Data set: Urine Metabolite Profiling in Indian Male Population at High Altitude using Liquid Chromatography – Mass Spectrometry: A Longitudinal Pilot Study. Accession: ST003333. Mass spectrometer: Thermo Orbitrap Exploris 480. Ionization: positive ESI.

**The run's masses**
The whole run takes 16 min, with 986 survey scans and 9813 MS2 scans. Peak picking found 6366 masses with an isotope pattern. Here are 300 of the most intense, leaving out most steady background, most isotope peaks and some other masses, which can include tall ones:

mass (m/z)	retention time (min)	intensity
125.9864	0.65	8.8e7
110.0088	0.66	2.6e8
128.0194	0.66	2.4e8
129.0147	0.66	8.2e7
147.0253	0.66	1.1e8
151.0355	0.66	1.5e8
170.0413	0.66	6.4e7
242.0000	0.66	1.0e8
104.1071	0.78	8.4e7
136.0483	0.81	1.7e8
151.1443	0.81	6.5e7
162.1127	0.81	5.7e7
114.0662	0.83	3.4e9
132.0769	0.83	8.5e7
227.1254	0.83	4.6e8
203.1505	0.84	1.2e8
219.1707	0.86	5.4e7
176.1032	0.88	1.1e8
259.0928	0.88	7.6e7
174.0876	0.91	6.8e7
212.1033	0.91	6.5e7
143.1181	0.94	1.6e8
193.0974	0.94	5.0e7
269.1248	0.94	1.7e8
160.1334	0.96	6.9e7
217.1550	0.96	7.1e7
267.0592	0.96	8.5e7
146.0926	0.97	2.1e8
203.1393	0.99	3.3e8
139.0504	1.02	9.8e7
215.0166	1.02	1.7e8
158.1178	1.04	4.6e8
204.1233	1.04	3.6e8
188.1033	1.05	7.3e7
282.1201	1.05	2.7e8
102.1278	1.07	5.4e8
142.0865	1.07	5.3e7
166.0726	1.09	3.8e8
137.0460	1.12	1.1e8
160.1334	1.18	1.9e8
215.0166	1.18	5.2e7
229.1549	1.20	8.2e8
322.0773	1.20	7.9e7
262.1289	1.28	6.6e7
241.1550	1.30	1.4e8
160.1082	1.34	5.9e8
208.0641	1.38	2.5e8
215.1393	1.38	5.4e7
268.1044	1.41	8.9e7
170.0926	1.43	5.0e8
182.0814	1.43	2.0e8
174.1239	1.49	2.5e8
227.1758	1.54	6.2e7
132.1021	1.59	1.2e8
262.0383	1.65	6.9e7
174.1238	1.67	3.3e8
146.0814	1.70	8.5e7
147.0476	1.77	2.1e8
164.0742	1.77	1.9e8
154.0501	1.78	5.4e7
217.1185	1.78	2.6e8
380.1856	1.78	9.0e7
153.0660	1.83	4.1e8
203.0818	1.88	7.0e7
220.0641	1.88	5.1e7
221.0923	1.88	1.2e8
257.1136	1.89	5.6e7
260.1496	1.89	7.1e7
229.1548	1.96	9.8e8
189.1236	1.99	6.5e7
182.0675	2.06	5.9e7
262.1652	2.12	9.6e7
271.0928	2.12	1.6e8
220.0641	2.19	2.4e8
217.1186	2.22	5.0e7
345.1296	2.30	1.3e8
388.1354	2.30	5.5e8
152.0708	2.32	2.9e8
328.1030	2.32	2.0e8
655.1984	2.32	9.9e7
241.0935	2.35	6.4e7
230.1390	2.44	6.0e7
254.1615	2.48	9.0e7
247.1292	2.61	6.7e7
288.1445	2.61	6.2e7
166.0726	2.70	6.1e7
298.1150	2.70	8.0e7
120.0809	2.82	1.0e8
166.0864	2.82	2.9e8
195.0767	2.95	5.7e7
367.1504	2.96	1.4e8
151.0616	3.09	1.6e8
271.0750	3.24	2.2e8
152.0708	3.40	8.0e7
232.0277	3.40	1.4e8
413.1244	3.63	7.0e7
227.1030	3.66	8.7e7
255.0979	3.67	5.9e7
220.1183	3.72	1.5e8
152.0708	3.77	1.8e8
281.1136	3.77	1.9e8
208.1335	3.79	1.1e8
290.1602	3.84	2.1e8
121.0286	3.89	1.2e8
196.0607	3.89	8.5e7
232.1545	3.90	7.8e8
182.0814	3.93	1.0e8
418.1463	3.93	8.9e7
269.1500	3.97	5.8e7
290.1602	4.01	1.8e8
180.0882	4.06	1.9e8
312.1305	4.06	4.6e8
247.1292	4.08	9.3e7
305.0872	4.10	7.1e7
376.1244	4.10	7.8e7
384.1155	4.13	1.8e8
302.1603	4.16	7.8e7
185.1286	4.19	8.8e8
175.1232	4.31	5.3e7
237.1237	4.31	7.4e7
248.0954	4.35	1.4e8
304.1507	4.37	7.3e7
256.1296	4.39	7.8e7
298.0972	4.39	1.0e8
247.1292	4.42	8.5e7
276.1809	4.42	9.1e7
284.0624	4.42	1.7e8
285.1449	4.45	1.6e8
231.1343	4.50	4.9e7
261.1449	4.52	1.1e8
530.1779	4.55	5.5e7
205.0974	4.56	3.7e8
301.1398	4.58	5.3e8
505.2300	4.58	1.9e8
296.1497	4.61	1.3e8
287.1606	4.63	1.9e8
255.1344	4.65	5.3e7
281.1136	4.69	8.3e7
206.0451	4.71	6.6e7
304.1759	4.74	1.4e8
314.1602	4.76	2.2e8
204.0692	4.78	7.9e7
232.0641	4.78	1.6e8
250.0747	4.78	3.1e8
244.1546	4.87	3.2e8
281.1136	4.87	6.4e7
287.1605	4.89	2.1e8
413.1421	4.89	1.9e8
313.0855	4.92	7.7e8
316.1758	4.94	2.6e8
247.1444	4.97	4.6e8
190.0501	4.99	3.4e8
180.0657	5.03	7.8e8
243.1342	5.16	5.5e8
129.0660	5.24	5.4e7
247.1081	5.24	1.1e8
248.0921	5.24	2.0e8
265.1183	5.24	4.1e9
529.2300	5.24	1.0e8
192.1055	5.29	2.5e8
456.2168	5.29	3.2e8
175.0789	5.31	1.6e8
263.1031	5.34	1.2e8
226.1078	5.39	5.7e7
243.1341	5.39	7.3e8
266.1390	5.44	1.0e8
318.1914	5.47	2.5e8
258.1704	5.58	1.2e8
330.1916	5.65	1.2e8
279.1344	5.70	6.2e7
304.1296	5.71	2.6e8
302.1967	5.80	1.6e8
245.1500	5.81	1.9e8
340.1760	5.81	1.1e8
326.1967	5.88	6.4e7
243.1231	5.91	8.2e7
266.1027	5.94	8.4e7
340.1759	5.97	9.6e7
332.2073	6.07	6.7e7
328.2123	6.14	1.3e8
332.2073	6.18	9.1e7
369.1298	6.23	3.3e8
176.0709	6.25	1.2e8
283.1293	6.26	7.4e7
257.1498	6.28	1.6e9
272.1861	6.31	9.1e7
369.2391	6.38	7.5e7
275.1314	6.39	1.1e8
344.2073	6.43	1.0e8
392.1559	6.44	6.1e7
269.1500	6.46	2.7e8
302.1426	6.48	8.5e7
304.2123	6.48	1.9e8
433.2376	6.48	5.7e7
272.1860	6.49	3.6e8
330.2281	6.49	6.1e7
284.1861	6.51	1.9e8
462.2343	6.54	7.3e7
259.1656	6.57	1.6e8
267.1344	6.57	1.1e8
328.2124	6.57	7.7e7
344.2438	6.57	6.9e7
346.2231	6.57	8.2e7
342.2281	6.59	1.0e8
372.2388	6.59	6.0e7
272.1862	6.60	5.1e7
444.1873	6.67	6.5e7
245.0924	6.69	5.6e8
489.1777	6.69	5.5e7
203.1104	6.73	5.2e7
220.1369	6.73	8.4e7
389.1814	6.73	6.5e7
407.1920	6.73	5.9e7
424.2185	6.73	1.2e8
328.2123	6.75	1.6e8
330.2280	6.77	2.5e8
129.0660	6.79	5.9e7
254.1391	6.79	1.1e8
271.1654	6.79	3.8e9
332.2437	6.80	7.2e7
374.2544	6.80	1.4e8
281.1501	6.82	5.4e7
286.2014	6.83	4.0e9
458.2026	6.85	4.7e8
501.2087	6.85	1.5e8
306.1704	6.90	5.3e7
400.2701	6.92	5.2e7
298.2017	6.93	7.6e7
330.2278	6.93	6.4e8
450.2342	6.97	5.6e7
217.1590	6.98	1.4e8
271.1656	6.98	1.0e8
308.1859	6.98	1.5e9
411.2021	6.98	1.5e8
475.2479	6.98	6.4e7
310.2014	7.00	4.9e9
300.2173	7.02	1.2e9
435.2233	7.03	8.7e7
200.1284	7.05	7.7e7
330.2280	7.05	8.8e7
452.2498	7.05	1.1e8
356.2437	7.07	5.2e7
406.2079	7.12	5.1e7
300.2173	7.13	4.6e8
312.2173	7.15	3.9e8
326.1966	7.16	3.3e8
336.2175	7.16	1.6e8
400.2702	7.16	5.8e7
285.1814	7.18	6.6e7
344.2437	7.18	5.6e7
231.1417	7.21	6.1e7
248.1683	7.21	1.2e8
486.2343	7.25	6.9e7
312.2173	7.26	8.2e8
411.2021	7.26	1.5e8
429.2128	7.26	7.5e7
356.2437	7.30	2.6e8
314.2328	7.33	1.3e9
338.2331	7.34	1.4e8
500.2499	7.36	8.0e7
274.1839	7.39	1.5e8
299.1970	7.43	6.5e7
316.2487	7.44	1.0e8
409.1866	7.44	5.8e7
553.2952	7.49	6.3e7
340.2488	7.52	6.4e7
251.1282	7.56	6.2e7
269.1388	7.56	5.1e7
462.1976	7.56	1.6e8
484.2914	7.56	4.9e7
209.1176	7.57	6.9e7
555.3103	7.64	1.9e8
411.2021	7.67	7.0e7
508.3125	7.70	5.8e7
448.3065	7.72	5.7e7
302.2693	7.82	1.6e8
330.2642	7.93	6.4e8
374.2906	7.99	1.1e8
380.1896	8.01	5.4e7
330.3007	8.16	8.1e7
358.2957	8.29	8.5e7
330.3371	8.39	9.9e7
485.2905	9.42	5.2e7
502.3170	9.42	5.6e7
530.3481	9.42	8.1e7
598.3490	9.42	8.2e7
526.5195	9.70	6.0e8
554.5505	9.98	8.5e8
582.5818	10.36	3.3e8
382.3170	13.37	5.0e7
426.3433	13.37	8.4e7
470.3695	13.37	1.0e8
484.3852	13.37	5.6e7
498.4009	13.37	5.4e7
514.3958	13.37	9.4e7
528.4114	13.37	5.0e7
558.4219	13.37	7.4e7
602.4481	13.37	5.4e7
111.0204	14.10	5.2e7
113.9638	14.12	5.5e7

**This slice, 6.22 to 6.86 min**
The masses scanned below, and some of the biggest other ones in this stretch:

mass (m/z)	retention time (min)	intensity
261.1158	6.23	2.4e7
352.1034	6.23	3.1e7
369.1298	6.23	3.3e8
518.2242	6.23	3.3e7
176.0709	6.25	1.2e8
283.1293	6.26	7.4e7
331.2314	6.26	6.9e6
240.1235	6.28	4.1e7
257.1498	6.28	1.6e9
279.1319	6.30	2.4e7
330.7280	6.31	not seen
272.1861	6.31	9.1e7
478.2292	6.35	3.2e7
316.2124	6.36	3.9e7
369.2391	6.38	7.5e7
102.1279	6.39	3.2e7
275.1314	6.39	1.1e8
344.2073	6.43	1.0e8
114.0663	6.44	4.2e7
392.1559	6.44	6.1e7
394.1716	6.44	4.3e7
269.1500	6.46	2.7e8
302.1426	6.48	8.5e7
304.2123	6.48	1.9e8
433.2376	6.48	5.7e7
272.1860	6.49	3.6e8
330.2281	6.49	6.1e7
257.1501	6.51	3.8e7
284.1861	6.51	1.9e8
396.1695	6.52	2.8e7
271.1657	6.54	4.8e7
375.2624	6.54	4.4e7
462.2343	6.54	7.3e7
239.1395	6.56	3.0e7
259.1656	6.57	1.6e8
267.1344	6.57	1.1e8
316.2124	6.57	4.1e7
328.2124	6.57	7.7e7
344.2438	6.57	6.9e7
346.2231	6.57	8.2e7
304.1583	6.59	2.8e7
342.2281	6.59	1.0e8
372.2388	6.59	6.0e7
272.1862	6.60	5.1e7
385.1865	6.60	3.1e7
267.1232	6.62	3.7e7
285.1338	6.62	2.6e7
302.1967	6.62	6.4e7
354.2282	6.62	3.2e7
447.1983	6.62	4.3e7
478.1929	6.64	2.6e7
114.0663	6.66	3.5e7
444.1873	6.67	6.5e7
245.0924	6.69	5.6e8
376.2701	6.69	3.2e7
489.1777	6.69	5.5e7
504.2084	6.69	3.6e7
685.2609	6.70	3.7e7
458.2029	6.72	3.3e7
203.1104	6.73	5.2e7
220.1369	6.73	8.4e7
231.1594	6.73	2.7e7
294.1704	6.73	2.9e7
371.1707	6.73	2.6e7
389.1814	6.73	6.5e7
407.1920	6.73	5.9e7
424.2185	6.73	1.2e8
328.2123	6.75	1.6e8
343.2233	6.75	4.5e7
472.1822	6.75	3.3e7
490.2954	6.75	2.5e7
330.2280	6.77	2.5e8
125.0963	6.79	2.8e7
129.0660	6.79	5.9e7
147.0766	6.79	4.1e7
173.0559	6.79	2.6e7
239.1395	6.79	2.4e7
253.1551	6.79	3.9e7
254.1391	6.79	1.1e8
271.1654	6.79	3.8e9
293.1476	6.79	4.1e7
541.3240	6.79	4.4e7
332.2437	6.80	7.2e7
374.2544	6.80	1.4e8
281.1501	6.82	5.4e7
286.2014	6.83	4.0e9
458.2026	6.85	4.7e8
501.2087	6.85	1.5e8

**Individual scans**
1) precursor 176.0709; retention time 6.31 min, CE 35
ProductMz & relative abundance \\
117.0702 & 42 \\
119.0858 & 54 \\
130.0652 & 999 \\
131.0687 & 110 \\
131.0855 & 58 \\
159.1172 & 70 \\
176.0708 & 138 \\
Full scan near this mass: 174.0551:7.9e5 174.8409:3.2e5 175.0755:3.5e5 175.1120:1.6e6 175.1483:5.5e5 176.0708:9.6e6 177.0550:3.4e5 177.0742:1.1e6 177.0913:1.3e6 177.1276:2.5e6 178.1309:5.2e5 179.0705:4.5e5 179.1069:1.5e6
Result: [M+H]+ of C10H9NO2, probably Indole-3-acetic acid, O=C(O)Cc1c[nH]c2ccccc12. (p = 0.74). Likely class: Indoles and derivatives.
Peak formulas, by exact mass: m/z 117.0702 C9H9+ loss of CHNO2; m/z 130.0652 C9H8N+ indolylmethyl (quinolinium); m/z 176.0708 C10H10NO2+ precursor
Chance of each structure for C10H9NO2 [M+H]+: 74% Indole-3-acetic acid, O=C(O)Cc1c[nH]c2ccccc12; 26% something else

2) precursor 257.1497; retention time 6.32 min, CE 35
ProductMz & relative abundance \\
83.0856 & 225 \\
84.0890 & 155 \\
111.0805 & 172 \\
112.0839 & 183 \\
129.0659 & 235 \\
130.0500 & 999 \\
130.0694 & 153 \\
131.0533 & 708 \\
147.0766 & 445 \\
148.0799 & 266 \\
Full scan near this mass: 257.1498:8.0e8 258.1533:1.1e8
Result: C12H21N2O4+; most likely C12H20N2O4 as [M+H]+. No structure assigned. (p = 0.77). Likely class: Carboxylic acids and derivatives.
Peak formulas, by exact mass: m/z 83.0856 C6H11+ loss of C6H10N2O4; m/z 111.0805 C7H11O+ loss of C5H10N2O3; m/z 129.0659 C5H9N2O2+ loss of C7H12O2; m/z 130.0500 C5H8NO3+ loss of C7H13NO; m/z 147.0766 C5H11N2O3+ loss of C7H10O
Chance of each structure for C12H20N2O4 [M+H]+: 12% 5-amino-2-(hept-2-enoylamino)-5-oxopentanoic acid, CCCCC=CC(=O)NC(CCC(N)=O)C(=O)O (in silico); 8% N(2)-[(2E)-3-methylhex-2-enoyl]-glutamine, CCCC(C)=CC(=O)NC(CCC(N)=O)C(=O)O; 80% something else

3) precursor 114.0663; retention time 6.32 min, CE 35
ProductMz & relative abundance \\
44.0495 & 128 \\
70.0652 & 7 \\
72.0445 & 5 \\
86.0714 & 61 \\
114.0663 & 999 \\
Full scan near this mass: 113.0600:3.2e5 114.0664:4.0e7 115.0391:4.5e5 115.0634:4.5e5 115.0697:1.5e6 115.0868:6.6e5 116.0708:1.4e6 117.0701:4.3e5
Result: C4H8N3O+; most likely C4H7N3O as [M+H]+. No structure assigned. (p = 0.89).
Peak formulas, by exact mass: m/z 44.0495 C2H6N+ loss of C2H2N2O; m/z 72.0445 C3H6NO+ loss of CH2N2; m/z 86.0714 C3H8N3+ loss of CO; m/z 114.0663 C4H8N3O+ precursor
Chance of each structure for C4H7N3O [M+H]+: 35% Creatinine, Cn1cc(O)nc1N; 65% something else

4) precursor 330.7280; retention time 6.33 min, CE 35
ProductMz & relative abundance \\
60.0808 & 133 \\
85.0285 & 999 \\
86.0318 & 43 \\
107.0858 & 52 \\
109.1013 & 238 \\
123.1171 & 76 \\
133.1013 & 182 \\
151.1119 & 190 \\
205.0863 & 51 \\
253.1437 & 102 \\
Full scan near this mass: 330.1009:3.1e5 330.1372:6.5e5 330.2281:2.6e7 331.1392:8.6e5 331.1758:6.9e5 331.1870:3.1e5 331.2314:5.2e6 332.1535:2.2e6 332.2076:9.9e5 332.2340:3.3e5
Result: Fragments with one fitting formula: 123.1171 C9H15+, 109.1013 C8H13+, 107.0858 C8H11+, 85.0285 C4H5O2+, 60.0808 C3H10N+. Commonly read as 85.0285 (the acylcarnitine marker), though other structures fit. No confident formula. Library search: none.

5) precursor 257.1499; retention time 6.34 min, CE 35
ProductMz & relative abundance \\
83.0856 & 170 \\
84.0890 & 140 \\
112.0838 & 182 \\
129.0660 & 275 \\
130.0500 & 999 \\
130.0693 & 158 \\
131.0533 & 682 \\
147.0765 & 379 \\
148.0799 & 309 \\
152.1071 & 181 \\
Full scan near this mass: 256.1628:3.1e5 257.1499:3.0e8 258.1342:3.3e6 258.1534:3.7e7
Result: C12H21N2O4+; most likely C12H20N2O4 as [M+H]+. No structure assigned. (p = 0.77). Likely class: Carboxylic acids and derivatives.
Peak formulas, by exact mass: m/z 83.0856 C6H11+ loss of C6H10N2O4; m/z 129.0660 C5H9N2O2+ loss of C7H12O2; m/z 130.0500 C5H8NO3+ loss of C7H13NO; m/z 147.0765 C5H11N2O3+ loss of C7H10O; m/z 152.1071 C9H14NO+ loss of C3H7NO3
Chance of each structure for C12H20N2O4 [M+H]+: 12% 5-amino-2-(hept-2-enoylamino)-5-oxopentanoic acid, CCCCC=CC(=O)NC(CCC(N)=O)C(=O)O (in silico); 8% N(2)-[(2E)-3-methylhex-2-enoyl]-glutamine, CCCC(C)=CC(=O)NC(CCC(N)=O)C(=O)O; 80% something else

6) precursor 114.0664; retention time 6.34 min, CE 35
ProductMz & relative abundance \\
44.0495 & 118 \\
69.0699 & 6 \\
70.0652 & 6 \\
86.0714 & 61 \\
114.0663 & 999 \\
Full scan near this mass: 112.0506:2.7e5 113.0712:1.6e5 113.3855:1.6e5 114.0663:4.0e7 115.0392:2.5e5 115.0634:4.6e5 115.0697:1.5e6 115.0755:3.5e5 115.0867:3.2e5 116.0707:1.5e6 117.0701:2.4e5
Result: C4H8N3O+; most likely C4H7N3O as [M+H]+. No structure assigned. (p = 0.88).
Peak formulas, by exact mass: m/z 44.0495 C2H6N+ loss of C2H2N2O; m/z 86.0714 C3H8N3+ loss of CO; m/z 114.0663 C4H8N3O+ precursor
Chance of each structure for C4H7N3O [M+H]+: 20% Creatinine, Cn1cc(O)nc1N; 80% something else

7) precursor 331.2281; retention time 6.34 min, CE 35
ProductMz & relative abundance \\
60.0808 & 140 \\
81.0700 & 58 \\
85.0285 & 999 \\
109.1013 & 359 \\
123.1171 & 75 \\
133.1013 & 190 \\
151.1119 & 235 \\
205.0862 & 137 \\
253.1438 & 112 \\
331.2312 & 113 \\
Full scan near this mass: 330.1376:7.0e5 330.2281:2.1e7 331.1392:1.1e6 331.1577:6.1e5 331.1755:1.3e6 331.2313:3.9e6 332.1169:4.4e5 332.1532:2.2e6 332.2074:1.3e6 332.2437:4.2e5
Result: Fragments with one fitting formula: 151.1119 C10H15O+, 133.1013 C10H13+, 123.1171 C9H15+, 109.1013 C8H13+, 85.0285 C4H5O2+, 81.0700 C6H9+, 60.0808 C3H10N+. Commonly read as 85.0285 (the acylcarnitine marker), though other structures fit. No confident formula. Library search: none.

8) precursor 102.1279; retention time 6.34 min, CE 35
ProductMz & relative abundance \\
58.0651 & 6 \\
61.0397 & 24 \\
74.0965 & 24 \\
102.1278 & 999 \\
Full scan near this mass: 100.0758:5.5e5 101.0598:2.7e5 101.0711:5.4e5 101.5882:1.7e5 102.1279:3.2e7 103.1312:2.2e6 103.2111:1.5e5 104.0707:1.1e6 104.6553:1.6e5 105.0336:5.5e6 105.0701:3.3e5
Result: C6H16N+; most likely C6H15N as [M+H]+. No structure assigned. (p = 0.78). Likely class: Organonitrogen compounds.
Peak formulas, by exact mass: m/z 58.0651 C3H8N+ loss of C3H8; m/z 74.0965 C4H12N+ loss of C2H4; m/z 102.1278 C6H16N+ precursor
Chance of each structure for C6H15N [M+H]+: 41% Triethylamine, CCN(CC)CC; 12% hexylamine, CCCCCCN; 47% something else

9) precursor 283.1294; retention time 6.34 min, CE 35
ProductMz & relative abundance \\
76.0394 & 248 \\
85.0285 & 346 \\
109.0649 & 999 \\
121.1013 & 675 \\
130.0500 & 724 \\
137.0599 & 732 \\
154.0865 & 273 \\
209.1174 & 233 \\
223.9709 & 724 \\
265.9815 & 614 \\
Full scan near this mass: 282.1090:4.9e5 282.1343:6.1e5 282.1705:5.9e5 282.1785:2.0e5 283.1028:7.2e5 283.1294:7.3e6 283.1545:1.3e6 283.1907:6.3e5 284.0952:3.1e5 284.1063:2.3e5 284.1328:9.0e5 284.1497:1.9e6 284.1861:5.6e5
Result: C13H19N2O5+; most likely C13H18N2O5 as [M+H]+. No structure assigned. (p = 0.76). Likely class: Carboxylic acids and derivatives.
Peak formulas, by exact mass: m/z 76.0394 C2H6NO2+; m/z 85.0285 C4H5O2+ loss of C9H14N2O3; m/z 109.0649 C7H9O+ loss of C6H10N2O4; m/z 121.1013 C9H13+ loss of C4H6N2O5; m/z 130.0500 C5H8NO3+ loss of C8H11NO2; m/z 137.0599 C8H9O2+ loss of C5H10N2O3; m/z 154.0865 C8H12NO2+ loss of C5H7NO3; m/z 209.1174 C12H17O3+ loss of CH2N2O2

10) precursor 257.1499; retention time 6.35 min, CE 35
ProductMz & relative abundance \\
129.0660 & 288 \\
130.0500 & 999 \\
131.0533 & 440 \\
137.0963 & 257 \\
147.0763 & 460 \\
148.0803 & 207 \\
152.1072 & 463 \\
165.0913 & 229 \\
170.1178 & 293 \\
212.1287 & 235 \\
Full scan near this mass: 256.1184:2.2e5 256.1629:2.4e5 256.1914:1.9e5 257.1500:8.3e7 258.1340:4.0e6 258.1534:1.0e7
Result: C12H21N2O4+; most likely C12H20N2O4 as [M+H]+. No structure assigned. (p = 0.74).
Peak formulas, by exact mass: m/z 129.0660 C5H9N2O2+ loss of C7H12O2; m/z 130.0500 C5H8NO3+ loss of C7H13NO; m/z 137.0963 C9H13O+ loss of C3H8N2O3; m/z 147.0763 C5H11N2O3+ loss of C7H10O; m/z 152.1072 C9H14NO+ loss of C3H7NO3; m/z 165.0913 C10H13O2+ loss of C2H8N2O2; m/z 170.1178 C9H16NO2+ loss of C3H5NO2; m/z 212.1287 C11H18NO3+ loss of CH3NO
Chance of each structure for C12H20N2O4 [M+H]+: 12% 5-amino-2-(hept-2-enoylamino)-5-oxopentanoic acid, CCCCC=CC(=O)NC(CCC(N)=O)C(=O)O (in silico); 8% N(2)-[(2E)-3-methylhex-2-enoyl]-glutamine, CCCC(C)=CC(=O)NC(CCC(N)=O)C(=O)O; 80% something else

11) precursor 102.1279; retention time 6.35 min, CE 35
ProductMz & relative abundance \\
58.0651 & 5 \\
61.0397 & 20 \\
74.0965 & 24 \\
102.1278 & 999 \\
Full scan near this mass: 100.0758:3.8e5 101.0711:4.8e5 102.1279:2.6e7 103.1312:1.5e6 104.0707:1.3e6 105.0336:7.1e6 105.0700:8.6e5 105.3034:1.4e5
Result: C6H16N+; most likely C6H15N as [M+H]+. No structure assigned. (p = 0.78). Likely class: Organonitrogen compounds.
Peak formulas, by exact mass: m/z 58.0651 C3H8N+ loss of C3H8; m/z 74.0965 C4H12N+ loss of C2H4; m/z 102.1278 C6H16N+ precursor
Chance of each structure for C6H15N [M+H]+: 42% Triethylamine, CCN(CC)CC; 13% hexylamine, CCCCCCN; 45% something else

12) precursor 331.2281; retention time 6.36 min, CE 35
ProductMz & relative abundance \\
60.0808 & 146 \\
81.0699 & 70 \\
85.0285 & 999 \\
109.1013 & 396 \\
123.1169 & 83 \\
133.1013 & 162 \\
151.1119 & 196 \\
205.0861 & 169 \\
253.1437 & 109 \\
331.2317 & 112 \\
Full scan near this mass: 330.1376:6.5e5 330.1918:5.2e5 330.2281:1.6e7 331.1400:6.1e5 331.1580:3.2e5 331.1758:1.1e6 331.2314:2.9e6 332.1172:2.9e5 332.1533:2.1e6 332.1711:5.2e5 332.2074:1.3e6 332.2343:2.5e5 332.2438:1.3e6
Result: Fragments with one fitting formula: 151.1119 C10H15O+, 133.1013 C10H13+, 123.1169 C9H15+, 109.1013 C8H13+, 85.0285 C4H5O2+, 81.0699 C6H9+, 60.0808 C3H10N+. Commonly read as 85.0285 (the acylcarnitine marker), though other structures fit. No confident formula. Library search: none.

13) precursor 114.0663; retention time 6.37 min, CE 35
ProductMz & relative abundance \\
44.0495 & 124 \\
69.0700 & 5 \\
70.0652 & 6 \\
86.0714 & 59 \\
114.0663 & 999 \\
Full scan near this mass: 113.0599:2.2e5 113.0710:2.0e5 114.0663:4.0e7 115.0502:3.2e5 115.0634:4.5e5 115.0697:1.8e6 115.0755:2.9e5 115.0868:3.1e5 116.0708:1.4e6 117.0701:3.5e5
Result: C4H8N3O+; most likely C4H7N3O as [M+H]+. No structure assigned. (p = 0.88).
Peak formulas, by exact mass: m/z 44.0495 C2H6N+ loss of C2H2N2O; m/z 86.0714 C3H8N3+ loss of CO; m/z 114.0663 C4H8N3O+ precursor
Chance of each structure for C4H7N3O [M+H]+: 14% Creatinine, Cn1cc(O)nc1N; 86% something else

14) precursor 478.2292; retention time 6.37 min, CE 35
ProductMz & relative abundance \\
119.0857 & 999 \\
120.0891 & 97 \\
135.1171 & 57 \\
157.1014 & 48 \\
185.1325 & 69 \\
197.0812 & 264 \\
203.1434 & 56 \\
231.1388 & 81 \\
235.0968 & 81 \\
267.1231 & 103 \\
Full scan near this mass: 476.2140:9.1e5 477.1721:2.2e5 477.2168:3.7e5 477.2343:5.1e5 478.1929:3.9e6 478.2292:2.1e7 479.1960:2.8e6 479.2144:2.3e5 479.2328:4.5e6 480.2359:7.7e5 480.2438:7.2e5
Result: Best ion formula, uncertain: C21H36NO11+. (p = 0.51).
Peak formulas, by exact mass: m/z 119.0857 C9H11+; m/z 135.1171 C10H15+; m/z 157.1014 C12H13+; m/z 185.1325 C14H17+; m/z 197.0812 C10H13O4+; m/z 203.1434 C14H19O+; m/z 231.1388 C15H19O2+; m/z 235.0968 C13H15O4+; m/z 267.1231 C14H19O5+

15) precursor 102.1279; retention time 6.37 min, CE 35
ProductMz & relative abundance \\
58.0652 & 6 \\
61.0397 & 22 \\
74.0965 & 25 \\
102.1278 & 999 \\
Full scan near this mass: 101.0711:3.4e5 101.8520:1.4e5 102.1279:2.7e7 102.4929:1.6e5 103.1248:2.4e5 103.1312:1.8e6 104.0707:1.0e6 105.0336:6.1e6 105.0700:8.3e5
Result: C6H16N+; most likely C6H15N as [M+H]+. No structure assigned. (p = 0.78). Likely class: Organonitrogen compounds.
Peak formulas, by exact mass: m/z 58.0652 C3H8N+ loss of C3H8; m/z 74.0965 C4H12N+ loss of C2H4; m/z 102.1278 C6H16N+ precursor
Chance of each structure for C6H15N [M+H]+: 49% Triethylamine, CCN(CC)CC; 13% hexylamine, CCCCCCN; 38% something else

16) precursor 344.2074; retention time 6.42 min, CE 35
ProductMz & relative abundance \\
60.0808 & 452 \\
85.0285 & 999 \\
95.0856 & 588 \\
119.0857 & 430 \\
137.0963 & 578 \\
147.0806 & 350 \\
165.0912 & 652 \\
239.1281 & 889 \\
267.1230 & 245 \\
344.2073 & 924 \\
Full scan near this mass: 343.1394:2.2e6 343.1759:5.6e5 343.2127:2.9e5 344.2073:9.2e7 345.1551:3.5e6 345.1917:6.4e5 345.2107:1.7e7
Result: Lipid: CAR 10:2;O2 (C17H29NO6, [M+H]+).
Peak formulas, by exact mass: m/z 60.0808 C3H10N+; m/z 85.0285 C4H5O2+; m/z 95.0856 C7H11+; m/z 119.0857 C9H11+; m/z 137.0963 C9H13O+; m/z 147.0806 C10H11O+; m/z 165.0912 C10H13O2+ loss of C7H17NO4; m/z 239.1281 C13H19O4+ loss of C4H11NO2; m/z 267.1230 C14H19O5+; m/z 344.2073 C17H30NO6+ precursor

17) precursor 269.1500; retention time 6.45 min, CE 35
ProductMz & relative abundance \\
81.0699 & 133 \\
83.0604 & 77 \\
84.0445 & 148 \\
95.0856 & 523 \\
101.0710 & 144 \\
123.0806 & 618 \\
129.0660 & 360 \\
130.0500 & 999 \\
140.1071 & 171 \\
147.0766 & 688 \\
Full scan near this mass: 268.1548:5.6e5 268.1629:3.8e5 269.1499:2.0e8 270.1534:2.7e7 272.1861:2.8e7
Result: C13H21N2O4+; most likely C13H20N2O4 as [M+H]+. No structure assigned. (p = 0.75). Likely class: Carboxylic acids and derivatives.
Peak formulas, by exact mass: m/z 81.0699 C6H9+ loss of C7H12N2O4; m/z 83.0604 C4H7N2+ loss of C9H14O4; m/z 84.0445 C4H6NO+ loss of C9H15NO3; m/z 95.0856 C7H11+ loss of C6H10N2O4; m/z 101.0710 C4H9N2O+ loss of C9H12O3; m/z 123.0806 C8H11O+ loss of C5H10N2O3; m/z 129.0660 C5H9N2O2+ loss of C8H12O2; m/z 130.0500 C5H8NO3+ loss of C8H13NO; m/z 140.1071 C8H14NO+ loss of C5H7NO3; m/z 147.0766 C5H11N2O3+ loss of C8H10O

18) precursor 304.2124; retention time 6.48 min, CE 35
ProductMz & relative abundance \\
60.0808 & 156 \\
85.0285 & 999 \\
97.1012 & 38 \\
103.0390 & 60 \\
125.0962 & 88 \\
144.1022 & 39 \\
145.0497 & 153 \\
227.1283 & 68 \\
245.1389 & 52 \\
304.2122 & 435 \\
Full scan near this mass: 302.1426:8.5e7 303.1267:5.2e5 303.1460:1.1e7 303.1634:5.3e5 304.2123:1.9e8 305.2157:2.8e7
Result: CAR 8:0;O, C15H29NO5, [M+H]+; acylcarnitine by its class-specific fragments. Only the carbons, unsaturation and extra oxygens of the chain are known.
Peak formulas, by exact mass: m/z 60.0808 C3H10N+; m/z 85.0285 C4H5O2+; m/z 103.0390 C4H7O3+; m/z 125.0962 C8H13O+ loss of C7H17NO4; m/z 145.0497 C6H9O4+ loss of C9H21NO; m/z 227.1283 C12H19O4+; m/z 245.1389 C12H21O5+ loss of C3H9N; m/z 304.2122 C15H30NO5+ precursor

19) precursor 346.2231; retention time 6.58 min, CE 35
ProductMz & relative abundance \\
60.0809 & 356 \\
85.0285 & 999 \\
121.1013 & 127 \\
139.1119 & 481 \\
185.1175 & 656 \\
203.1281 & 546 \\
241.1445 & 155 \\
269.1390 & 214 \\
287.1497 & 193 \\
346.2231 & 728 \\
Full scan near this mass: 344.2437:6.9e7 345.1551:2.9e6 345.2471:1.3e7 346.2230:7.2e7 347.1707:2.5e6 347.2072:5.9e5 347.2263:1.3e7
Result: [M+H]+ of CAR 10:1;O2, C17H31NO6 (rule-based lipid annotation). Only the carbons, unsaturation and extra oxygens of the chain are known.
Peak formulas, by exact mass: m/z 60.0809 C3H10N+; m/z 85.0285 C4H5O2+; m/z 121.1013 C9H13+; m/z 139.1119 C9H15O+; m/z 185.1175 C10H17O3+ loss of C7H15NO3; m/z 203.1281 C10H19O4+ loss of C7H13NO2; m/z 241.1445 C13H21O4+ loss of C4H11NO2; m/z 269.1390 C14H21O5+; m/z 287.1497 C14H23O6+ loss of C3H9N; m/z 346.2231 C17H32NO6+ precursor

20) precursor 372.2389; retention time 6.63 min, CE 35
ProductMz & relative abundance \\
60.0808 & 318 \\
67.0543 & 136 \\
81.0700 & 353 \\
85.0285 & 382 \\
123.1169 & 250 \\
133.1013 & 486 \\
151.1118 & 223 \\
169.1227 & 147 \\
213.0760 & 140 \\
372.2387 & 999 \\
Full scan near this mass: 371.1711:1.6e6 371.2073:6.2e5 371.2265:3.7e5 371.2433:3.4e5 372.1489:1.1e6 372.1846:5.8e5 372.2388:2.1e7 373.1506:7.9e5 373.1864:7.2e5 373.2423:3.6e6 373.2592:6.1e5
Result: CAR 12:2;O2, C19H33NO6, [M+H]+; acylcarnitine by its class-specific fragments.
Peak formulas, by exact mass: m/z 60.0808 C3H10N+; m/z 67.0543 C5H7+; m/z 81.0700 C6H9+; m/z 85.0285 C4H5O2+; m/z 123.1169 C9H15+; m/z 133.1013 C10H13+; m/z 151.1118 C10H15O+; m/z 169.1227 C10H17O2+; m/z 213.0760 C10H13O5+ loss of C9H21NO; m/z 372.2387 C19H34NO6+ precursor

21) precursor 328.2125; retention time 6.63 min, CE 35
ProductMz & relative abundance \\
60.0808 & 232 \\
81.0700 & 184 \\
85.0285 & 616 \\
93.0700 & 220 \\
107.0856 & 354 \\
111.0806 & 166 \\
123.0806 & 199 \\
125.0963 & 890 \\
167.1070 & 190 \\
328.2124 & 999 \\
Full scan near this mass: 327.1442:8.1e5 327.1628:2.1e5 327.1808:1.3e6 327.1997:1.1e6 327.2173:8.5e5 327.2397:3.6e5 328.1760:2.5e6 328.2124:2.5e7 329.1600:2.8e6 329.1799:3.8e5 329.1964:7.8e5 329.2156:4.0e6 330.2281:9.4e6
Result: CAR 10:2;O, C17H29NO5, [M+H]+; acylcarnitine by its class-specific fragments. Only the carbons, unsaturation and extra oxygens of the chain are known.
Peak formulas, by exact mass: m/z 60.0808 C3H10N+; m/z 81.0700 C6H9+; m/z 85.0285 C4H5O2+; m/z 93.0700 C7H9+; m/z 107.0856 C8H11+; m/z 111.0806 C7H11O+; m/z 123.0806 C8H11O+; m/z 125.0963 C8H13O+; m/z 167.1070 C10H15O2+ loss of C7H15NO3; m/z 328.2124 C17H30NO5+ precursor

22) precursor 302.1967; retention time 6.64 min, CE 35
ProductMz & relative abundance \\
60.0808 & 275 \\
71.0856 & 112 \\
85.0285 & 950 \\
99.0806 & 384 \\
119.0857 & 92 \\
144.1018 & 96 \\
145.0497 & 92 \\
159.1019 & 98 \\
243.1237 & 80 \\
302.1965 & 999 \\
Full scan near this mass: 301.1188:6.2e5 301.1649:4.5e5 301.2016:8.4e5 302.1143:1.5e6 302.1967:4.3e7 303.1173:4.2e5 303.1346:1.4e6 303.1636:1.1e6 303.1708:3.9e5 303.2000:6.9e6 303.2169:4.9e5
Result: CAR 8:1;O, C15H27NO5, [M+H]+; acylcarnitine by its class-specific fragments. The places of the oxygens and of any double bond are not determined.
Peak formulas, by exact mass: m/z 60.0808 C3H10N+; m/z 71.0856 C5H11+; m/z 85.0285 C4H5O2+; m/z 99.0806 C6H11O+; m/z 119.0857 C9H11+; m/z 144.1018 C7H14NO2+ loss of C8H14O3; m/z 145.0497 C6H9O4+ loss of C9H19NO; m/z 159.1019 C8H15O3+ loss of C7H13NO2; m/z 243.1237 C12H19O5+ loss of C3H9N; m/z 302.1965 C15H28NO5+ precursor

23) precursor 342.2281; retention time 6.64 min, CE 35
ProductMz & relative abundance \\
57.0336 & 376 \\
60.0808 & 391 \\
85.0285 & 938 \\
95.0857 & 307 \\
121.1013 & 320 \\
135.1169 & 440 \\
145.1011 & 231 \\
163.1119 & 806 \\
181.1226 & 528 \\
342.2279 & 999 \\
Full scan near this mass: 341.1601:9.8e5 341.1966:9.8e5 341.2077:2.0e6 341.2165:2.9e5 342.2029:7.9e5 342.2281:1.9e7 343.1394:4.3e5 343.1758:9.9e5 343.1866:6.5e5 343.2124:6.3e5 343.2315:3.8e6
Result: [M+H]+ of CAR 11:2;O, C18H31NO5 (rule-based lipid annotation). Only the carbons, unsaturation and extra oxygens of the chain are known.
Peak formulas, by exact mass: m/z 57.0336 C3H5O+; m/z 60.0808 C3H10N+; m/z 85.0285 C4H5O2+; m/z 95.0857 C7H11+; m/z 121.1013 C9H13+; m/z 135.1169 C10H15+; m/z 145.1011 C11H13+; m/z 163.1119 C11H15O+ loss of C7H17NO4; m/z 181.1226 C11H17O2+ loss of C7H15NO3; m/z 342.2279 C18H32NO5+ precursor

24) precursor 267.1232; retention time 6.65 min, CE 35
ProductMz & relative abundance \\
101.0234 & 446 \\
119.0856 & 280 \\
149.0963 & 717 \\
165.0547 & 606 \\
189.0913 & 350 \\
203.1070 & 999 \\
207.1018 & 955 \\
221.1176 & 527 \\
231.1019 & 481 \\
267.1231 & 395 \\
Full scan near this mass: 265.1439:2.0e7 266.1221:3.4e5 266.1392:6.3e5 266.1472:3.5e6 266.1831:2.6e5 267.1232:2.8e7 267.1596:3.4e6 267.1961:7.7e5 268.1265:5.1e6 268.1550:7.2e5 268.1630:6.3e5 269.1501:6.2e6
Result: Best ion formula, uncertain: C14H19O5+. (p = 0.79).
Peak formulas, by exact mass: m/z 101.0234 C4H5O3+ loss of C10H14O2; m/z 119.0856 C9H11+ loss of C5H8O5; m/z 149.0963 C10H13O+ loss of C4H6O4; m/z 165.0547 C9H9O3+ loss of C5H10O2; m/z 189.0913 C12H13O2+ loss of C2H6O3; m/z 203.1070 C13H15O2+ loss of CH2O2 + H2O; m/z 207.1018 C12H15O3+ loss of C2H4O2; m/z 221.1176 C13H17O3+ loss of CH2O2; m/z 231.1019 C14H15O3+ loss of 2 H2O; m/z 267.1231 C14H19O5+ precursor

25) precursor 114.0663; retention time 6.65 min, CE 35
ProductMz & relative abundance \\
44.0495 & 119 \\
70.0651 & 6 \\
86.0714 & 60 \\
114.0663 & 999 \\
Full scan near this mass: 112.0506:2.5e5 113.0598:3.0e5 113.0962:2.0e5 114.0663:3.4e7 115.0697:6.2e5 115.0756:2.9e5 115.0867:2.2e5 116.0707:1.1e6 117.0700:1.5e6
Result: C4H8N3O+; most likely C4H7N3O as [M+H]+. No structure assigned. (p = 0.90).
Peak formulas, by exact mass: m/z 44.0495 C2H6N+ loss of C2H2N2O; m/z 86.0714 C3H8N3+ loss of CO; m/z 114.0663 C4H8N3O+ precursor
Chance of each structure for C4H7N3O [M+H]+: 36% Creatinine, CN1CC(=O)NC1=N; 64% something else

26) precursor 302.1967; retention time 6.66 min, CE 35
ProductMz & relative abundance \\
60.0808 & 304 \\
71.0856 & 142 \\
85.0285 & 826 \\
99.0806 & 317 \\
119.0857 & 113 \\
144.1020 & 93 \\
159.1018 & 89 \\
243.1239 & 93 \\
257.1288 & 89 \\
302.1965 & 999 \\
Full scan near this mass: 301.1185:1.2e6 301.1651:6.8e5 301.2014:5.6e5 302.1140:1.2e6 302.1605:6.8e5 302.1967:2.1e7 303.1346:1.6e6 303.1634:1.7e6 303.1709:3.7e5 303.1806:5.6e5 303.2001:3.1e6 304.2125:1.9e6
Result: CAR 8:1;O, C15H27NO5, [M+H]+; acylcarnitine by its class-specific fragments. Only the carbons, unsaturation and extra oxygens of the chain are known.
Peak formulas, by exact mass: m/z 60.0808 C3H10N+; m/z 71.0856 C5H11+; m/z 85.0285 C4H5O2+; m/z 99.0806 C6H11O+; m/z 119.0857 C9H11+; m/z 144.1020 C7H14NO2+ loss of C8H14O3; m/z 159.1018 C8H15O3+ loss of C7H13NO2; m/z 243.1239 C12H19O5+ loss of C3H9N; m/z 302.1965 C15H28NO5+ precursor

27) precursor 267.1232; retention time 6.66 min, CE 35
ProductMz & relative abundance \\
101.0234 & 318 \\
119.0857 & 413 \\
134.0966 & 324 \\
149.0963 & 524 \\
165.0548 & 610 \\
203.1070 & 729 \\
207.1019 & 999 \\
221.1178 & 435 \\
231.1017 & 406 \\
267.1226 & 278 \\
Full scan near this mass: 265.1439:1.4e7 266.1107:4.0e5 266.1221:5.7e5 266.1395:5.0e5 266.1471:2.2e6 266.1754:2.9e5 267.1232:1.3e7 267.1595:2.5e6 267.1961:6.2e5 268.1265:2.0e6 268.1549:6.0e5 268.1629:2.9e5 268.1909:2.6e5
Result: Best ion formula, uncertain: C14H19O5+. (p = 0.79).
Peak formulas, by exact mass: m/z 101.0234 C4H5O3+ loss of C10H14O2; m/z 119.0857 C9H11+ loss of C5H8O5; m/z 149.0963 C10H13O+ loss of C4H6O4; m/z 165.0548 C9H9O3+ loss of C5H10O2; m/z 203.1070 C13H15O2+ loss of CH2O2 + H2O; m/z 207.1019 C12H15O3+ loss of C2H4O2; m/z 221.1178 C13H17O3+ loss of CH2O2; m/z 231.1017 C14H15O3+ loss of 2 H2O; m/z 267.1226 C14H19O5+ precursor

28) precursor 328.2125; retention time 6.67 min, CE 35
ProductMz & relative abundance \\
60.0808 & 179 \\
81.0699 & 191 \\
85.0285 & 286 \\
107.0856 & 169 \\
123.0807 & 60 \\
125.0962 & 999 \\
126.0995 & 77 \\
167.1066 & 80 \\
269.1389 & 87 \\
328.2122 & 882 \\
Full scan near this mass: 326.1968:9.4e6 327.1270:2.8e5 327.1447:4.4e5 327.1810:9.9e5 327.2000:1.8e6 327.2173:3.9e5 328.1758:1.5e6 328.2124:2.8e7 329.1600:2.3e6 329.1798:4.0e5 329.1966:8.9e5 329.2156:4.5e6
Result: Ion formula C17H30NO5+; adduct and structure open. (p = 0.98).
Peak formulas, by exact mass: m/z 60.0808 C3H10N+; m/z 81.0699 C6H9+; m/z 85.0285 C4H5O2+; m/z 107.0856 C8H11+; m/z 123.0807 C8H11O+; m/z 125.0962 C8H13O+; m/z 167.1066 C10H15O2+ loss of C7H15NO3; m/z 269.1389 C14H21O5+ loss of C3H9N; m/z 328.2122 C17H30NO5+ precursor

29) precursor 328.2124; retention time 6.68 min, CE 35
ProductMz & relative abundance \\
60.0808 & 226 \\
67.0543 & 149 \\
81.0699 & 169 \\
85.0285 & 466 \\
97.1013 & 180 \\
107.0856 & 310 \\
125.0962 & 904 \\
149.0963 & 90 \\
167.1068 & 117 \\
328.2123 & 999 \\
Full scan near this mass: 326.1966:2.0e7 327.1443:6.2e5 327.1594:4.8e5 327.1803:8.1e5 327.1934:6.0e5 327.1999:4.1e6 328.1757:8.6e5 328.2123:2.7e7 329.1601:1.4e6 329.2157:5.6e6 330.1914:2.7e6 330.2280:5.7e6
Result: Lipid: CAR 10:2;O (C17H29NO5, [M+H]+). Only the carbons, unsaturation and extra oxygens of the chain are known.
Peak formulas, by exact mass: m/z 60.0808 C3H10N+; m/z 67.0543 C5H7+; m/z 81.0699 C6H9+; m/z 85.0285 C4H5O2+; m/z 97.1013 C7H13+; m/z 107.0856 C8H11+; m/z 125.0962 C8H13O+; m/z 149.0963 C10H13O+ loss of C7H17NO4; m/z 167.1068 C10H15O2+ loss of C7H15NO3; m/z 328.2123 C17H30NO5+ precursor

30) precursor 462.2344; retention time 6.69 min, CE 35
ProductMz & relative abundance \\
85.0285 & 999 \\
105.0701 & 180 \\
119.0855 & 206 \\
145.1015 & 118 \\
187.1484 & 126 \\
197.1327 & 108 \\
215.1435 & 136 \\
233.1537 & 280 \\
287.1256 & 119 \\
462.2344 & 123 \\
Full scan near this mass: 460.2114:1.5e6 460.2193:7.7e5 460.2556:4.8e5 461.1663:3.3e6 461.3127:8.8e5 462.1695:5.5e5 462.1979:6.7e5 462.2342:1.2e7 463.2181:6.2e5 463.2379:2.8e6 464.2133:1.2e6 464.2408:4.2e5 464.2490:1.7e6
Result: Best ion formula, uncertain: C21H36NO10+. (p = 0.76).
Peak formulas, by exact mass: m/z 85.0285 C4H5O2+; m/z 105.0701 C8H9+; m/z 119.0855 C9H11+; m/z 145.1015 C11H13+; m/z 187.1484 C14H19+; m/z 197.1327 C15H17+; m/z 215.1435 C15H19O+; m/z 233.1537 C15H21O2+; m/z 462.2344 C21H36NO10+ precursor

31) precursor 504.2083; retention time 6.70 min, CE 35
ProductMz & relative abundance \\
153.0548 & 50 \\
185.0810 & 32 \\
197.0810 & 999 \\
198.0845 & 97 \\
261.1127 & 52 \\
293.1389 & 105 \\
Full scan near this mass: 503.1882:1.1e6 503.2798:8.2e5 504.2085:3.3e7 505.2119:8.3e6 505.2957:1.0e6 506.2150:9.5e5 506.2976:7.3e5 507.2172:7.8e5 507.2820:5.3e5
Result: C22H34NO12+; most likely C22H30O12 as [M+NH4]+. No structure assigned. (p = 0.99).
Peak formulas, by exact mass: m/z 153.0548 C8H9O3+; m/z 197.0810 C10H13O4+; m/z 261.1127 C15H17O4+; m/z 293.1389 C16H21O5+

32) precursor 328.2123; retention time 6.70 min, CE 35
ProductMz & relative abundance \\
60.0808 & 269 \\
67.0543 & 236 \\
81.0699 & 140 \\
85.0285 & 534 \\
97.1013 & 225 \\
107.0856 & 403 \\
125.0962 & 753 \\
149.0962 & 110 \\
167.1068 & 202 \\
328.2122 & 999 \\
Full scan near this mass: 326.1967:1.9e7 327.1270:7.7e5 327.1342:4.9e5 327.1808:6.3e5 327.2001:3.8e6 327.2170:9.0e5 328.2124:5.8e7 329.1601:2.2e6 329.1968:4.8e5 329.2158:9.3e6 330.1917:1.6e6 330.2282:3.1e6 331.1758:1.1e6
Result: Fragments are those of a acylcarnitine. Mass fits CAR 10:2;O, C17H29NO5, as [M+H]+. The places of the oxygens and of any double bond are not determined.
Peak formulas, by exact mass: m/z 60.0808 C3H10N+; m/z 67.0543 C5H7+; m/z 81.0699 C6H9+; m/z 85.0285 C4H5O2+; m/z 97.1013 C7H13+; m/z 107.0856 C8H11+; m/z 125.0962 C8H13O+; m/z 149.0962 C10H13O+ loss of C7H17NO4; m/z 167.1068 C10H15O2+ loss of C7H15NO3; m/z 328.2122 C17H30NO5+ precursor

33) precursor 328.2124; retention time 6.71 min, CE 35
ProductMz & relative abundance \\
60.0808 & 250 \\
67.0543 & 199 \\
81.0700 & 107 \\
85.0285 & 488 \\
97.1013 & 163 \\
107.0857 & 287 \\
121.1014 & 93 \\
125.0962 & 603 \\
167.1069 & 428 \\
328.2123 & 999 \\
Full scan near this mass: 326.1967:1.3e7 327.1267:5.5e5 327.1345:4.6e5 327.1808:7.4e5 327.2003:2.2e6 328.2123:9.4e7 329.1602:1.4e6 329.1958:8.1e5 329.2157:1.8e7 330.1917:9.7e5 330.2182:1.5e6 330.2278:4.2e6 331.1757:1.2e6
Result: Level 3: CAR 10:2;O | C17H29NO5 | [M+H]+. Only the carbons, unsaturation and extra oxygens of the chain are known.
Peak formulas, by exact mass: m/z 60.0808 C3H10N+; m/z 67.0543 C5H7+; m/z 81.0700 C6H9+; m/z 85.0285 C4H5O2+; m/z 97.1013 C7H13+; m/z 107.0857 C8H11+; m/z 121.1014 C9H13+; m/z 125.0962 C8H13O+; m/z 167.1069 C10H15O2+ loss of C7H15NO3; m/z 328.2123 C17H30NO5+ precursor

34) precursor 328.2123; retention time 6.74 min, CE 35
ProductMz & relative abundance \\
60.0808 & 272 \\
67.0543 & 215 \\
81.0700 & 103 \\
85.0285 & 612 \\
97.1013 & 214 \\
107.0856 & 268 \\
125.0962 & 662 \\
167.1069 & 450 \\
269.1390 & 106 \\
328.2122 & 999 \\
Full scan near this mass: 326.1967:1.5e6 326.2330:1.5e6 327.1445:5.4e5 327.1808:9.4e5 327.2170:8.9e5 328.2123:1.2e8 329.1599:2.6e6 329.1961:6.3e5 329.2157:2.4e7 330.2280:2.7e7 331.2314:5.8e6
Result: [M+H]+ of CAR 10:2;O, C17H29NO5 (rule-based lipid annotation). The places of the oxygens and of any double bond are not determined.
Peak formulas, by exact mass: m/z 60.0808 C3H10N+; m/z 67.0543 C5H7+; m/z 81.0700 C6H9+; m/z 85.0285 C4H5O2+; m/z 97.1013 C7H13+; m/z 107.0856 C8H11+; m/z 125.0962 C8H13O+; m/z 167.1069 C10H15O2+ loss of C7H15NO3; m/z 269.1390 C14H21O5+ loss of C3H9N; m/z 328.2122 C17H30NO5+ precursor

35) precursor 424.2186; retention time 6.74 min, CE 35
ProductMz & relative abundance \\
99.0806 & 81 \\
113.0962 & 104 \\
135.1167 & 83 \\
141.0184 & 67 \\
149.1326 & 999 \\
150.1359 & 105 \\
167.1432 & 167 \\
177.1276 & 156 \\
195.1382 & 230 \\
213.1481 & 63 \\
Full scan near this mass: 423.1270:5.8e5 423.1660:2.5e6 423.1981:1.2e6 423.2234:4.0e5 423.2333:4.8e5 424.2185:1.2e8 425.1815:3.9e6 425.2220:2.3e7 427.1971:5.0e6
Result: C18H34NO10+; most likely C18H30O10 as [M+NH4]+. No structure assigned. (p = 0.98).
Peak formulas, by exact mass: m/z 99.0806 C6H11O+; m/z 113.0962 C7H13O+; m/z 135.1167 C10H15+; m/z 141.0184 C6H5O4+; m/z 149.1326 C11H17+; m/z 167.1432 C11H19O+; m/z 177.1276 C12H17O+; m/z 195.1382 C12H19O2+; m/z 213.1481 C12H21O3+

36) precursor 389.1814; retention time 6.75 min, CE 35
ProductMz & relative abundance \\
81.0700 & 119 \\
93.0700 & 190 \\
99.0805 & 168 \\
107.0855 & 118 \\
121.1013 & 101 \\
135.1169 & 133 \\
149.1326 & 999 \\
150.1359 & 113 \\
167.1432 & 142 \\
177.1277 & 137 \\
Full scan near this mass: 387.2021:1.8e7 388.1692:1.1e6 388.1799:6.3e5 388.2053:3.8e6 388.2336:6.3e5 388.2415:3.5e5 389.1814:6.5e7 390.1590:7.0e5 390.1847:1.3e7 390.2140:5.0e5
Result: Comes out with scan 35, and together they fit one molecule, C18H30O10, as [M+NH4]+ there and [M+H-H2O]+ here. So this ion is probably C18H29O9+.
Peak formulas, by exact mass: m/z 81.0700 C6H9+; m/z 93.0700 C7H9+; m/z 99.0805 C6H11O+; m/z 107.0855 C8H11+; m/z 121.1013 C9H13+; m/z 135.1169 C10H15+; m/z 149.1326 C11H17+; m/z 167.1432 C11H19O+; m/z 177.1277 C12H17O+

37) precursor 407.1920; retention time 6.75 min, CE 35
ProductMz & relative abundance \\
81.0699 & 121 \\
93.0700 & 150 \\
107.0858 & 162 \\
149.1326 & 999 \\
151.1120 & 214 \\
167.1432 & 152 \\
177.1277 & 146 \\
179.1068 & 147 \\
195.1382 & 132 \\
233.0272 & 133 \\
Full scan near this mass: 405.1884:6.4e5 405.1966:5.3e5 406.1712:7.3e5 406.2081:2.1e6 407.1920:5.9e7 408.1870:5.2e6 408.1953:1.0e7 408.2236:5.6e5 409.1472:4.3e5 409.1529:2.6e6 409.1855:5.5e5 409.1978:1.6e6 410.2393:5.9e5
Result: Elutes with scan 35, and together they fit one molecule, C18H30O10, as [M+NH4]+ there and [M+H]+ here. That would make the ion C18H31O10+.
Peak formulas, by exact mass: m/z 81.0699 C6H9+; m/z 93.0700 C7H9+; m/z 107.0858 C8H11+; m/z 149.1326 C11H17+; m/z 151.1120 C10H15O+; m/z 167.1432 C11H19O+; m/z 177.1277 C12H17O+; m/z 179.1068 C11H15O2+; m/z 195.1382 C12H19O2+

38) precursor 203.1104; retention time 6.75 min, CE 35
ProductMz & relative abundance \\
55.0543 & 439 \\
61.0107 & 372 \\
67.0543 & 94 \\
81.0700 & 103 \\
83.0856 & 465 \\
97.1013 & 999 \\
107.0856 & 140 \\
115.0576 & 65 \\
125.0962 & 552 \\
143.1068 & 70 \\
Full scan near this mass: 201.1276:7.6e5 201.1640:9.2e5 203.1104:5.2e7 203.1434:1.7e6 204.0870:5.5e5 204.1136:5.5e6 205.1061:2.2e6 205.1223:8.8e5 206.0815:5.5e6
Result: Ion formula C10H19O2S+; adduct and structure open. (p = 0.98).
Peak formulas, by exact mass: m/z 55.0543 C4H7+ loss of C6H12O2S; m/z 61.0107 C2H5S+ loss of C8H14O2; m/z 67.0543 C5H7+ loss of C5H12O2S; m/z 81.0700 C6H9+ loss of C4H10O2S; m/z 83.0856 C6H11+ loss of C4H8O2S; m/z 97.1013 C7H13+ loss of C3H6O2S; m/z 107.0856 C8H11+; m/z 115.0576 C6H11S+ loss of C4H8O2; m/z 125.0962 C8H13O+ loss of C2H6OS; m/z 143.1068 C8H15O2+ loss of C2H4S

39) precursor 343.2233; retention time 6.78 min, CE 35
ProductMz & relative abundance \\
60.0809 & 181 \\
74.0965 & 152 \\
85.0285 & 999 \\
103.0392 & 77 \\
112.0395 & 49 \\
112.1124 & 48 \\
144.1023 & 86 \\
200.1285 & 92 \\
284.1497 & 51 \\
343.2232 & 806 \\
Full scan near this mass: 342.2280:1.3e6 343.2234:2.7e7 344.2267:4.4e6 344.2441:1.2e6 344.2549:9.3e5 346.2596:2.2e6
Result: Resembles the [M+H]+ spectrum of CAR 8:1 (m/z 286.2013); the precursor differs by +C2H3NO. So [M+H]+ of C17H30N2O5. Treat the relationship as a lead only.
Peak formulas, by exact mass: m/z 60.0809 C3H10N+; m/z 85.0285 C4H5O2+; m/z 112.0395 C5H6NO2+; m/z 144.1023 C7H14NO2+ loss of C10H17NO3; m/z 200.1285 C10H18NO3+ loss of C7H13NO2; m/z 284.1497 C14H22NO5+ loss of C3H9N; m/z 343.2232 C17H31N2O5+ precursor

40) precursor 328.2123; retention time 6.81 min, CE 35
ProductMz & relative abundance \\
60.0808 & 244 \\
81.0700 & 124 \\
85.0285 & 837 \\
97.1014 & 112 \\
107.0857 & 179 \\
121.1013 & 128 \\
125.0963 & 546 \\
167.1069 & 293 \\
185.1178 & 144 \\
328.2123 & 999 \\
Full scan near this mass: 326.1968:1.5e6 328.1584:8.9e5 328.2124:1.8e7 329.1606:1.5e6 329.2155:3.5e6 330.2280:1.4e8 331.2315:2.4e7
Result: Lipid: CAR 10:2;O (C17H29NO5, [M+H]+). Only the carbons, unsaturation and extra oxygens of the chain are known.
Peak formulas, by exact mass: m/z 60.0808 C3H10N+; m/z 81.0700 C6H9+; m/z 85.0285 C4H5O2+; m/z 97.1014 C7H13+; m/z 107.0857 C8H11+; m/z 121.1013 C9H13+; m/z 125.0963 C8H13O+; m/z 167.1069 C10H15O2+ loss of C7H15NO3; m/z 185.1178 C10H17O3+ loss of C7H13NO2; m/z 328.2123 C17H30NO5+ precursor

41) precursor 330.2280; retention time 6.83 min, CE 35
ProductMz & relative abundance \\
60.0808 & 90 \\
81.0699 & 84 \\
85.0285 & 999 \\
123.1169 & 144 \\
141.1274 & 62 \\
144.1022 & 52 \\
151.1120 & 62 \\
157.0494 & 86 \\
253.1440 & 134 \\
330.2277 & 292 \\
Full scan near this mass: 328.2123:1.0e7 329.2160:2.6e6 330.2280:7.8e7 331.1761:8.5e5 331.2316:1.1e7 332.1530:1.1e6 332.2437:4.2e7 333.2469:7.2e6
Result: [M+H]+ of CAR 10:1;O, C17H31NO5 (rule-based lipid annotation). The places of the oxygens and of any double bond are not determined.
Peak formulas, by exact mass: m/z 60.0808 C3H10N+; m/z 81.0699 C6H9+; m/z 85.0285 C4H5O2+; m/z 123.1169 C9H15+; m/z 141.1274 C9H17O+ loss of C8H15NO4; m/z 144.1022 C7H14NO2+ loss of C10H18O3; m/z 151.1120 C10H15O+ loss of C7H17NO4; m/z 157.0494 C7H9O4+ loss of C10H23NO; m/z 253.1440 C14H21O4+; m/z 330.2277 C17H32NO5+ precursor

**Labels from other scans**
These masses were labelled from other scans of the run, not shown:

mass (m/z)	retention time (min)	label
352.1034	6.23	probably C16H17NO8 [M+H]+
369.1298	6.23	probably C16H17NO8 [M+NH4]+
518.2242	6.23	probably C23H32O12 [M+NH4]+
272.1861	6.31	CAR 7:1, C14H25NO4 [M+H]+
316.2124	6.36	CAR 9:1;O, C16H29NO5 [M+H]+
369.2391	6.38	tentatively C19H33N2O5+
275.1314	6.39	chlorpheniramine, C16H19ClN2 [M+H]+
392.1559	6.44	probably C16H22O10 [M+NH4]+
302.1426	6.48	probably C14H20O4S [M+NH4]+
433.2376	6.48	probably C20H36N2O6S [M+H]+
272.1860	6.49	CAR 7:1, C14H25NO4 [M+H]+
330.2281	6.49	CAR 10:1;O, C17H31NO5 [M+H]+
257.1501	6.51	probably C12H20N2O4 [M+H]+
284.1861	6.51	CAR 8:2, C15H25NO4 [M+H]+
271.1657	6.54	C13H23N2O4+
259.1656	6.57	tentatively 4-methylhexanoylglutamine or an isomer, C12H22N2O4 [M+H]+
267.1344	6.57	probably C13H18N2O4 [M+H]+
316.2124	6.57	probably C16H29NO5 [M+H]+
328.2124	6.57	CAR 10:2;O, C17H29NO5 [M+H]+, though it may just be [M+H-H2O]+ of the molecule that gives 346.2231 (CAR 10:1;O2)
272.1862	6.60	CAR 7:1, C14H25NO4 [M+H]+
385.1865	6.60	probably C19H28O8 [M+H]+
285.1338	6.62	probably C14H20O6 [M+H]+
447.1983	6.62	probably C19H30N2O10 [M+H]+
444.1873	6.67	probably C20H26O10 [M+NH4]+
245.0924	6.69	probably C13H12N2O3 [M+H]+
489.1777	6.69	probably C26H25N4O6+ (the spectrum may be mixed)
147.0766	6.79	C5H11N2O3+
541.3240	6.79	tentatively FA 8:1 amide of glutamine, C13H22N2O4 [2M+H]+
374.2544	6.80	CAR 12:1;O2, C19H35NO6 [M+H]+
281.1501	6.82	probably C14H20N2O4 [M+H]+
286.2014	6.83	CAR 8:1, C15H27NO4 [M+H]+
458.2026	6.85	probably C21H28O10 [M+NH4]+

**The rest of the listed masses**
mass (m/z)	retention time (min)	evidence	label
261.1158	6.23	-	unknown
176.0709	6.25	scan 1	likely Indole-3-acetic acid, C10H9NO2 [M+H]+
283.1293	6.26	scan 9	probably C13H18N2O5 [M+H]+
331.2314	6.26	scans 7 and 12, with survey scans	probably an isotope peak of 330.2281
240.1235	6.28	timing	probably [M+H-NH3]+ of the molecule that gives 257.1498 (C12H20N2O4)
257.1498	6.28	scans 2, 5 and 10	probably C12H20N2O4 [M+H]+
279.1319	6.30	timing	probably [M+Na]+ of the molecule that gives 257.1498 (C12H20N2O4)
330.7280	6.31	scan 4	unknown
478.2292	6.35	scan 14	tentatively C21H36NO11+
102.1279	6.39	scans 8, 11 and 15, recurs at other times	probably C6H15N [M+H]+ (perhaps background, or a peak's tail)
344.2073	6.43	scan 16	CAR 10:2;O2, C17H29NO6 [M+H]+
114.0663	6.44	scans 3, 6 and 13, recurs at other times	probably C4H7N3O [M+H]+ (perhaps background, or a peak's tail)
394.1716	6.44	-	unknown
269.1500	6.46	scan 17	probably C13H20N2O4 [M+H]+
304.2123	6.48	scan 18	CAR 8:0;O, C15H29NO5 [M+H]+
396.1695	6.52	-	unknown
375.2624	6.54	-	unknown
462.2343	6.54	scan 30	tentatively C21H36NO10+
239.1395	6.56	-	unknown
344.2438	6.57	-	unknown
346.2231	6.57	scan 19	CAR 10:1;O2, C17H31NO6 [M+H]+
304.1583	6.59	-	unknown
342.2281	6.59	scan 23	CAR 11:2;O, C18H31NO5 [M+H]+
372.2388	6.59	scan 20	CAR 12:2;O2, C19H33NO6 [M+H]+
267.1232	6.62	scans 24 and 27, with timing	probably [M+H-H2O]+ of the molecule that gives 285.1338 (C14H20O6)
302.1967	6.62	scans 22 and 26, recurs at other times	CAR 8:1;O, C15H27NO5 [M+H]+ (perhaps background, or a peak's tail)
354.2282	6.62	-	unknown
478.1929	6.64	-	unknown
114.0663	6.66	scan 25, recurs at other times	probably C4H7N3O [M+H]+ (perhaps background, or a peak's tail)
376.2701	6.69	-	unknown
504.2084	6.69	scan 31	probably C22H30O12 [M+NH4]+
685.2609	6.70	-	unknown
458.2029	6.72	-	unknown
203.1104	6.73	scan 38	C10H19O2S+
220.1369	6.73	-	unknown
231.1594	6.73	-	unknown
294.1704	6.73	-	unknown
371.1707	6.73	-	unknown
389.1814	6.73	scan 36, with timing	probably [M+H-H2O]+ of the molecule that gives 424.2185 (C18H30O10)
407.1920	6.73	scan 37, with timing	probably [M+H]+ of the molecule that gives 424.2185 (C18H30O10)
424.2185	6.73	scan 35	probably C18H30O10 [M+NH4]+
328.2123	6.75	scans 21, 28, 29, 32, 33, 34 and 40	CAR 10:2;O, C17H29NO5 [M+H]+
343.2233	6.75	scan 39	probably C17H30N2O5 [M+H]+
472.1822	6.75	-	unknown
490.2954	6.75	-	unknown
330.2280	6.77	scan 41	CAR 10:1;O, C17H31NO5 [M+H]+
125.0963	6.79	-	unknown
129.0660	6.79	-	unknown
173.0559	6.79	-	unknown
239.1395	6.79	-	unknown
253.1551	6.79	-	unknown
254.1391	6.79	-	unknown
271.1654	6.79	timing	probably [M+H]+ of the molecule that gives 541.3240 (tentatively FA 8:1 amide of glutamine)
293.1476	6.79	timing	probably [M+Na]+ of the molecule that gives 541.3240 (tentatively FA 8:1 amide of glutamine)
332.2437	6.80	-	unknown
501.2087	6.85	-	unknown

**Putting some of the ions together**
- At 6.28 min, 3 masses probably come from one molecule, C12H20N2O4: 257.1498 [M+H]+, 279.1319 [M+Na]+ and 240.1235 [M+H-NH3]+.
- At 6.62 min, 2 masses probably come from one molecule, C14H20O6: 285.1338 [M+H]+ and 267.1232 [M+H-H2O]+.
- At 6.73 min, 3 masses probably come from one molecule, C18H30O10: 424.2185 [M+NH4]+, 407.1920 [M+H]+ and 389.1814 [M+H-H2O]+.
- At 6.79 min, 3 masses probably come from one molecule, tentatively FA 8:1 amide of glutamine (C13H22N2O4): 541.3240 [2M+H]+, 271.1654 [M+H]+ and 293.1476 [M+Na]+.